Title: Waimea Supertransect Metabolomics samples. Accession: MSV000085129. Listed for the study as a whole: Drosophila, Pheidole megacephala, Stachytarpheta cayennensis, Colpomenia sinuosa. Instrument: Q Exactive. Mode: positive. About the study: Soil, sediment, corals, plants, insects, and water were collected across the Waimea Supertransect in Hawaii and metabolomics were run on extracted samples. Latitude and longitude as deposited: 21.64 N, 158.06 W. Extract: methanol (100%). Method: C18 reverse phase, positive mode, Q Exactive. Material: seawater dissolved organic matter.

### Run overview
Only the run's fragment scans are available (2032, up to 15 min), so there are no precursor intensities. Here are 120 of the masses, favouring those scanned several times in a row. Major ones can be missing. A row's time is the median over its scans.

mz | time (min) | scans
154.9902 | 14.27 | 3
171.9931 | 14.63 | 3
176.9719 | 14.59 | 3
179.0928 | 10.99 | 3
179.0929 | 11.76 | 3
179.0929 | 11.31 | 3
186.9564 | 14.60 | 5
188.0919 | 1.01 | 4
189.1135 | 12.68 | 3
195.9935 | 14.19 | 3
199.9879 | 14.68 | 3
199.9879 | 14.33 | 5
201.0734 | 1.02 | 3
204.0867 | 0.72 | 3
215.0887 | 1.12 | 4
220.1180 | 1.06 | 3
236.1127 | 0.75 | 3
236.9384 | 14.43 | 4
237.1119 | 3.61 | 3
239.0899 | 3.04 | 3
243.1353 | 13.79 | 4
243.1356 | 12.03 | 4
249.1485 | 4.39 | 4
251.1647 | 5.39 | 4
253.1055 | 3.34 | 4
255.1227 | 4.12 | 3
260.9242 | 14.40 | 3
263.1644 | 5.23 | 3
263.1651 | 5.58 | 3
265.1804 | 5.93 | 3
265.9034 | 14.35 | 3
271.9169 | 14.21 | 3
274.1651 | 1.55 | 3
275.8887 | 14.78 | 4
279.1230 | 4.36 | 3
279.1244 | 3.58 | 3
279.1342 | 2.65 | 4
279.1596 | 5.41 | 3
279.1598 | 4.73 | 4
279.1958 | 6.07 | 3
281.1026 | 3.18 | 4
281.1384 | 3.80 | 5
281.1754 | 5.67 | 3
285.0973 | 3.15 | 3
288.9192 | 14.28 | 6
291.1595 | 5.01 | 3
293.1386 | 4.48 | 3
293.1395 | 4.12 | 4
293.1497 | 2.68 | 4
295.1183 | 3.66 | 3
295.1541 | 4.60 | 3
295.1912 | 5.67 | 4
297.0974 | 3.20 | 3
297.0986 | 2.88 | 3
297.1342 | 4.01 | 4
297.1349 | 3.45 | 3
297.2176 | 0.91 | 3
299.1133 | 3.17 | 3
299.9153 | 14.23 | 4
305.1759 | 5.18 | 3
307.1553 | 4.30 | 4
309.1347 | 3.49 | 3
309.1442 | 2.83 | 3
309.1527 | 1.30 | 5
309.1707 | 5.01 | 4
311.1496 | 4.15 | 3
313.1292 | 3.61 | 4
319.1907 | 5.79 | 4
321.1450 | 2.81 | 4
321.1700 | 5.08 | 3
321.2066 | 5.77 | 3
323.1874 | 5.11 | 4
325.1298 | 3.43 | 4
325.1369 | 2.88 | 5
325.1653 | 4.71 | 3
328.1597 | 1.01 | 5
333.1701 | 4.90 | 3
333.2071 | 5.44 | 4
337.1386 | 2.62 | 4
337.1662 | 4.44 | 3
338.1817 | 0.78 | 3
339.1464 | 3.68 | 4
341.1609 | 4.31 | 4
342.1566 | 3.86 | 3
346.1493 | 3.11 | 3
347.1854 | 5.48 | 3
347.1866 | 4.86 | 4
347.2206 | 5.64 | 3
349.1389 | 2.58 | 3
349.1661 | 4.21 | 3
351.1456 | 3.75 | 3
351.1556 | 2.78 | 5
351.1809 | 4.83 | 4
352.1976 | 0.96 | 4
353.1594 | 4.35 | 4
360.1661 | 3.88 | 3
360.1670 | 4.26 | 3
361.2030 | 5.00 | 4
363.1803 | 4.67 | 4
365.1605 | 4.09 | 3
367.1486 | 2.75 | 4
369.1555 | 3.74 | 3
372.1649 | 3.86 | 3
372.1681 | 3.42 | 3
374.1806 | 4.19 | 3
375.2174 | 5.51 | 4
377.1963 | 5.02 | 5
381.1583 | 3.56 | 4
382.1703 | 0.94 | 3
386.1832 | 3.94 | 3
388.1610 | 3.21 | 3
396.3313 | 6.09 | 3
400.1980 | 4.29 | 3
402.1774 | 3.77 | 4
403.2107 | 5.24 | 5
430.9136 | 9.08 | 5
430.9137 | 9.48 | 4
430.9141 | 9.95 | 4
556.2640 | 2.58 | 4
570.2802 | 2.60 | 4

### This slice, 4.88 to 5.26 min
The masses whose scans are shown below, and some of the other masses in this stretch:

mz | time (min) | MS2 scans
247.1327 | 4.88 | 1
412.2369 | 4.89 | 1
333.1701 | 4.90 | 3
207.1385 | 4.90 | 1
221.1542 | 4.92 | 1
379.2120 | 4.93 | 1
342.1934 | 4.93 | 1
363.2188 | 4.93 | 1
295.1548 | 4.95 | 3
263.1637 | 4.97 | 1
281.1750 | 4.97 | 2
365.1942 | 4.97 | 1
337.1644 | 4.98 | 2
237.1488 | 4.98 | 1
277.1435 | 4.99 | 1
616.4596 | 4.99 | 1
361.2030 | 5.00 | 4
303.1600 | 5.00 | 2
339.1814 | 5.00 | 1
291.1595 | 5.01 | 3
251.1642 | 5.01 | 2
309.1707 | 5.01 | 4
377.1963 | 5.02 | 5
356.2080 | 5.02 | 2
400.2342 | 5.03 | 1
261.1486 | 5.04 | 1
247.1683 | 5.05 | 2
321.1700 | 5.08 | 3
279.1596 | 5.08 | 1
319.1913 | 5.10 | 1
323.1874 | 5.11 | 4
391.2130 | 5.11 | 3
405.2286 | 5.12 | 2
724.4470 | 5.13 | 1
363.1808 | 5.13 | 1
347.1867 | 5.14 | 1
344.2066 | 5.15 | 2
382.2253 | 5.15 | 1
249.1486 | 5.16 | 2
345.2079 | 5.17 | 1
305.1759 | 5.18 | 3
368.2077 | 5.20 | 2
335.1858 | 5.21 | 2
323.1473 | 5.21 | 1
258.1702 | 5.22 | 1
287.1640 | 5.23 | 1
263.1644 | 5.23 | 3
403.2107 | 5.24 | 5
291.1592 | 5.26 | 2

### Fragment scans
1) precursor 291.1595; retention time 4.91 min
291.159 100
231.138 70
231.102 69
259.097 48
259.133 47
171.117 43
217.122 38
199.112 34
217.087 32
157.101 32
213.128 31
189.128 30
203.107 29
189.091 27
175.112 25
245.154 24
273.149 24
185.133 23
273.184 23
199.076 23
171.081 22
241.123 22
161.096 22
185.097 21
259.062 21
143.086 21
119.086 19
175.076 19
Composition C17H23O4+; not identified further. Confidence 1.00.

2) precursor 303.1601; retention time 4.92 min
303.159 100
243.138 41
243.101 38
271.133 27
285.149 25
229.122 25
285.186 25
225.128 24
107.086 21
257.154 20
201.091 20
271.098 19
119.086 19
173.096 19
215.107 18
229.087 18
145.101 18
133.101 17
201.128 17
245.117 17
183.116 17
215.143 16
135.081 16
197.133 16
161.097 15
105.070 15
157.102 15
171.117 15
Composition C18H23O4+; not identified further. Confidence 0.99.

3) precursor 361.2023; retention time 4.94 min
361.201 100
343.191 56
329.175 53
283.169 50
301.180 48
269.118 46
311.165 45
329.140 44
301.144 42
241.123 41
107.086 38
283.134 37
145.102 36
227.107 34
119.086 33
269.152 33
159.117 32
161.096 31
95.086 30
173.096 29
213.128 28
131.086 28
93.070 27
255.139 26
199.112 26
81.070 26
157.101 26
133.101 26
Composition C21H29O5+; not identified further. Confidence 1.00.

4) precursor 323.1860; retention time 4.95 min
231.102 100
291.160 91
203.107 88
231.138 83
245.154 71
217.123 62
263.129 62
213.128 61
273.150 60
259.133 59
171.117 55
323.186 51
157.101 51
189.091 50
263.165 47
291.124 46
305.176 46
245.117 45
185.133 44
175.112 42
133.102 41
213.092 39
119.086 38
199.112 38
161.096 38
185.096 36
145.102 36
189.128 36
Neutral losses: H2O to 305.176, CH4O to 291.160, C2H4O2 to 263.165. Best ion formula, uncertain: C18H27O5+. Confidence 0.82.

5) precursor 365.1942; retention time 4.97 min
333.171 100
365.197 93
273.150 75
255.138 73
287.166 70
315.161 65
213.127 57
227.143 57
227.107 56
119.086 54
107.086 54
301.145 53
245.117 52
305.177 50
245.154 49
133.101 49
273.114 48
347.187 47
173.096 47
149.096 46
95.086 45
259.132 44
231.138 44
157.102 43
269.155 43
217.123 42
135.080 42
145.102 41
Best ion formula, uncertain: C20H29O6+. A better scan would help confirm this. Confidence 0.82.

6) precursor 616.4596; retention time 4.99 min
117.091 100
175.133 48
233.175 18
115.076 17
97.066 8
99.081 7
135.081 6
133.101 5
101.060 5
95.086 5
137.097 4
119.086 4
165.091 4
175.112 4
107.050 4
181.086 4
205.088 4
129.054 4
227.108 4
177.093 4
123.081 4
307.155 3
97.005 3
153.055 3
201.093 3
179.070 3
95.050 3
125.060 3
[M+NH4]+ of C30H62O11; probably PPG (10), CC(O)COC(C)COC(C)COC(C)COC(C)COC(C)COC(C)COC(C)COC(C)COC(C)CO or a near isomer. Confidence 0.83. Likely class: Organooxygen compounds.
Candidates for C30H62O11 [M+NH4]+, with the chance of each: PPG (10), CC(O)COC(C)COC(C)COC(C)COC(C)COC(C)COC(C)COC(C)COC(C)COC(C)CO: 0.21; not listed: 0.79

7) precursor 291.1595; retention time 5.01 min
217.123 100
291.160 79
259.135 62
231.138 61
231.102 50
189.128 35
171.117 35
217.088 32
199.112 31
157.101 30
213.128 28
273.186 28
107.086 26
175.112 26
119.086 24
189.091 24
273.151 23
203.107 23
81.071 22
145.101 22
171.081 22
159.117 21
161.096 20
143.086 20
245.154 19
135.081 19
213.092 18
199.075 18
Composition C17H23O4+; not identified further. Confidence 1.00.

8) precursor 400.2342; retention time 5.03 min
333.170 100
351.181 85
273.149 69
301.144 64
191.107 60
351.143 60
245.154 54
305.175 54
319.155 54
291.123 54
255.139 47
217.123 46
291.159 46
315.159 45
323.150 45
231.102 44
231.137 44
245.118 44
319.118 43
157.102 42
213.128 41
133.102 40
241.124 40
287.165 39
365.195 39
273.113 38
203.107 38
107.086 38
C20H34NO7+; most likely C20H30O7 as [M+NH4]+. No structure assigned. Confidence 0.96.

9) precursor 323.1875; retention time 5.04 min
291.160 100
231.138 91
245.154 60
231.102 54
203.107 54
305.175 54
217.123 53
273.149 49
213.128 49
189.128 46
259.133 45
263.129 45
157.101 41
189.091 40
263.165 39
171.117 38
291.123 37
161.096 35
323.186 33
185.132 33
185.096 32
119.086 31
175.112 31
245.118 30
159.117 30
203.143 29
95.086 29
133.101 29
Composition C18H27O5+; not identified further. Confidence 1.00.

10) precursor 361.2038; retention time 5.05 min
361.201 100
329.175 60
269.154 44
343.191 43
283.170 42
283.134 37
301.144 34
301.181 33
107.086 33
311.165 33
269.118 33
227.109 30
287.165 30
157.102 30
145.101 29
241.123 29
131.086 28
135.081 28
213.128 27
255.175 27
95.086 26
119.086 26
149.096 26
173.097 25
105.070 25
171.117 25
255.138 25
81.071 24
Composition C21H29O5+; not identified further. Confidence 1.00.

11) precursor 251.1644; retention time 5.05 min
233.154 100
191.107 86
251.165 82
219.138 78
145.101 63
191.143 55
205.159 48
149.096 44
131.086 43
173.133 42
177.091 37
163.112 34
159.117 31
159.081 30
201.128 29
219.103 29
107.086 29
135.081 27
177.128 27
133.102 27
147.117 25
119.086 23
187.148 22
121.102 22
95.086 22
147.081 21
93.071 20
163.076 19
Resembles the [M+H]+ spectrum of a known compound (CC(C(=O)O)=C1CCC2(C)CCC(=O)C(C)C2C1=O, m/z 265.1434); the precursor differs by +H2 -O. Ion C15H23O3+, neutral C15H22O3. Probably a carbonyl reduced to CH2; the site is not known. Treat the relationship as a lead only.

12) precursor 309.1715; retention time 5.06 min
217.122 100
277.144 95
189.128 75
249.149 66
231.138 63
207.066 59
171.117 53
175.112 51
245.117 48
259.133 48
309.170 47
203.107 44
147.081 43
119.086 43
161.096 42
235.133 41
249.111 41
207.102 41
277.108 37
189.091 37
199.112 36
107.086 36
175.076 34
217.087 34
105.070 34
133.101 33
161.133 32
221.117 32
Composition C17H25O5+; not identified further. Confidence 1.00.

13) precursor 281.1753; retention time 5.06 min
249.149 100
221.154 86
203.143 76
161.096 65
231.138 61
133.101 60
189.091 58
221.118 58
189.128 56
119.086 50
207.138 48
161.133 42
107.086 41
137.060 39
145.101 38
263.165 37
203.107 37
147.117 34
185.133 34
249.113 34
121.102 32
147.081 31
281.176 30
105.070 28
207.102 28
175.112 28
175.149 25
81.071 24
Composition C16H25O4+; not identified further. Confidence 1.00.

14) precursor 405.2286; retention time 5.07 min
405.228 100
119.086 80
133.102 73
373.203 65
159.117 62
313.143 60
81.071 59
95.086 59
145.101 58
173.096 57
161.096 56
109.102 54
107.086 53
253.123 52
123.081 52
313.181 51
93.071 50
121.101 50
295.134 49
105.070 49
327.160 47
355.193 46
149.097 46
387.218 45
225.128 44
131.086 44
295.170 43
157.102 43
Neutral losses: H2O to 387.218, CH4O to 373.203. Best ion formula, uncertain: C23H33O6+. Confidence 0.66.

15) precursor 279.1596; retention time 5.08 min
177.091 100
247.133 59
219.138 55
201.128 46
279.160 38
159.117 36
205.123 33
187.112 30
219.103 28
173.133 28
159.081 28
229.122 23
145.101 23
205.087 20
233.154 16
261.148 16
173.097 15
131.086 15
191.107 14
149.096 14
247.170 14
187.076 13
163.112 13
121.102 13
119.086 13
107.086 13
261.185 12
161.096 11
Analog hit: Eremofortin A | CC(=O)OC1C2OC2C2=CC(=O)C3(CC2(C)C1C)OC3(C)C | [M+H]+ | delta -27.9949 | -CO. That gives C16H22O4 ([M+H]+). The scaffold is a hypothesis.

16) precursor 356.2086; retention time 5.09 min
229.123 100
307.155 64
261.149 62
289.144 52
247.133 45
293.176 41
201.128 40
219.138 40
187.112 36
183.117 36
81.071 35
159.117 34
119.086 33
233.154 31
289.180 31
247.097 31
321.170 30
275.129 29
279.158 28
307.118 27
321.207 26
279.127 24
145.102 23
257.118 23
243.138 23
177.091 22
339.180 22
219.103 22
C18H30NO6+; most likely C18H26O6 as [M+NH4]+. No structure assigned. Confidence 0.97.

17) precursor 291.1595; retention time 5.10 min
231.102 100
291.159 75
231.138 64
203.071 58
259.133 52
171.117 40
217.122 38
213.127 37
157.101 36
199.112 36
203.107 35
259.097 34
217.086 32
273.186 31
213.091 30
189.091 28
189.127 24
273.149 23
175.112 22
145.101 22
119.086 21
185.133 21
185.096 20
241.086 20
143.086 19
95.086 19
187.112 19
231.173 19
Composition C17H23O4+; not identified further. Confidence 1.00.

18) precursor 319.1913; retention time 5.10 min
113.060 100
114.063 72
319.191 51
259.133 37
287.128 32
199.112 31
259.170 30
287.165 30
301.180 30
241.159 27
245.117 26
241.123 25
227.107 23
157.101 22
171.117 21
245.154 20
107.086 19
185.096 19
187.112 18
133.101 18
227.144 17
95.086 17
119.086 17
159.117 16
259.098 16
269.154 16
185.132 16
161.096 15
Composition C19H27O4+; not identified further. Possibly formed in the source. Confidence 1.00.

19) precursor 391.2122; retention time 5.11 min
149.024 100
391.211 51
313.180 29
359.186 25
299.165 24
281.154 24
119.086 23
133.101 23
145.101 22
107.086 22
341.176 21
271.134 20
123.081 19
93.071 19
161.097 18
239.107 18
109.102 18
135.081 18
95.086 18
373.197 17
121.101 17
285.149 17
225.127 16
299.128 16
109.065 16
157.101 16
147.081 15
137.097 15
C22H31O6+; most likely C22H30O6 as [M+H]+. No structure assigned. Confidence 0.75.

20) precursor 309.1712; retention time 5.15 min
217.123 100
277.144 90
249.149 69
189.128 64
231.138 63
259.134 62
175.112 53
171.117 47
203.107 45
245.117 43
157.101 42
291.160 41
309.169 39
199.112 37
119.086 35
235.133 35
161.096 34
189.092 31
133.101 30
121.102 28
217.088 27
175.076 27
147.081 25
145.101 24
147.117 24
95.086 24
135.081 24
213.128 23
Composition C17H25O5+; not identified further. Confidence 1.00.

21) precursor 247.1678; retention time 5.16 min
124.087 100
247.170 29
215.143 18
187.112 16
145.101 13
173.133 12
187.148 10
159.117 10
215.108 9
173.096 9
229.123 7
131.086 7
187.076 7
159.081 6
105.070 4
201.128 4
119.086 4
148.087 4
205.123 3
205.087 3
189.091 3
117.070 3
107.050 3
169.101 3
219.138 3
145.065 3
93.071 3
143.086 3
Neutral losses: CH4O to 215.143. Composition C16H23O2+; not identified further.

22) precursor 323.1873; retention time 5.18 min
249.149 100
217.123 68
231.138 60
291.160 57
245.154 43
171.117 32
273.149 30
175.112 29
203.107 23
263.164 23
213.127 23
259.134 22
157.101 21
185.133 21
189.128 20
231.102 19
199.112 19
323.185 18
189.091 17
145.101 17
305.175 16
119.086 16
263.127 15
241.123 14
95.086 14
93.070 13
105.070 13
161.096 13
Composition C18H27O5+; not identified further. Confidence 1.00.

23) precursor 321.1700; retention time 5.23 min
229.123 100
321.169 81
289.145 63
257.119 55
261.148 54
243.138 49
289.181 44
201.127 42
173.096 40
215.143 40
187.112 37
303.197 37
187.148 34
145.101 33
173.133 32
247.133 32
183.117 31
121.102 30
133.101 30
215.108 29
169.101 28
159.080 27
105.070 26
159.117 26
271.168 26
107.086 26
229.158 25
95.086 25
Comes out with scan 16, and the two masses fit one molecule, C18H26O6, as [M+NH4]+ there and [M+H-H2O]+ here. That would make the ion C18H25O5+.

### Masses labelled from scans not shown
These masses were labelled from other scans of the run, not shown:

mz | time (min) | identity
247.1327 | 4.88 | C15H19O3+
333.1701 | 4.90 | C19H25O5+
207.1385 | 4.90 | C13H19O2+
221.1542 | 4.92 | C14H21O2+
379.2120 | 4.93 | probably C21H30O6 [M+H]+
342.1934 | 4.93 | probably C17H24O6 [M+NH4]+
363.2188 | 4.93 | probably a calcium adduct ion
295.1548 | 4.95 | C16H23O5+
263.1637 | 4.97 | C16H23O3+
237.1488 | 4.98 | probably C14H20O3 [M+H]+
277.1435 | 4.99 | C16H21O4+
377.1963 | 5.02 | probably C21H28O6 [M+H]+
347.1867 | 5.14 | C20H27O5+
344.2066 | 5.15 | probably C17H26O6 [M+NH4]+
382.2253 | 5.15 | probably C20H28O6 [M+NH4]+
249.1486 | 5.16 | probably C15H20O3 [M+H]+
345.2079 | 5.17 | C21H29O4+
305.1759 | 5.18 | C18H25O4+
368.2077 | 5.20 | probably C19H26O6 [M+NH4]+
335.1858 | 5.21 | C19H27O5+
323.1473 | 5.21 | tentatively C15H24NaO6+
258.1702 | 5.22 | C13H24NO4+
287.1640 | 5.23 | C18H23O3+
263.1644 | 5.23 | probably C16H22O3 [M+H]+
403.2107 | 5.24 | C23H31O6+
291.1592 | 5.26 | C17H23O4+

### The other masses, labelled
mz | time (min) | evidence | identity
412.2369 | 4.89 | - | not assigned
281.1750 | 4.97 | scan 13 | C16H25O4+
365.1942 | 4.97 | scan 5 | tentatively C20H29O6+
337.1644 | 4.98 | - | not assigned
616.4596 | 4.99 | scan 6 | likely PPG (10) or an isomer, C30H62O11 [M+NH4]+, usually a lab contaminant
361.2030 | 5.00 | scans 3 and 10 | C21H29O5+
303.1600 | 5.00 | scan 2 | C18H23O4+
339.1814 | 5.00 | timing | probably [M+H]+ of the molecule that gives 356.2080 (C18H26O6)
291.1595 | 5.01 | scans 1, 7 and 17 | C17H23O4+
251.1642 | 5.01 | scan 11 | probably C15H22O3 [M+H]+
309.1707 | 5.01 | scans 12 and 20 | C17H25O5+
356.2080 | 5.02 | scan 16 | probably C18H26O6 [M+NH4]+
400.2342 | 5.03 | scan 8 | probably C20H30O7 [M+NH4]+
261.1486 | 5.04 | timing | probably [M+H-H2O]+ of the molecule that gives 279.1596 (C16H22O4)
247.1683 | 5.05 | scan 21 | probably C16H23O2+
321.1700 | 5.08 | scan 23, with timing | probably [M+H-H2O]+ of the molecule that gives 356.2080 (C18H26O6)
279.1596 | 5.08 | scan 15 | probably C16H22O4 [M+H]+
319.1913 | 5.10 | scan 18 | C19H27O4+
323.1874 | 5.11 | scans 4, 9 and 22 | tentatively C18H27O5+
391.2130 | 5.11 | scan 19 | probably C22H30O6 [M+H]+
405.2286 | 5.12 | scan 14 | tentatively C23H33O6+
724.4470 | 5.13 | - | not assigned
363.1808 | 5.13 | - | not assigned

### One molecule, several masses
- At 5.02 min, 3 masses probably come from one molecule, C18H26O6: 356.2080 [M+NH4]+, 339.1814 [M+H]+ and 321.1700 [M+H-H2O]+.
- At 5.08 min, 2 masses probably come from one molecule, C16H22O4: 279.1596 [M+H]+ and 261.1486 [M+H-H2O]+.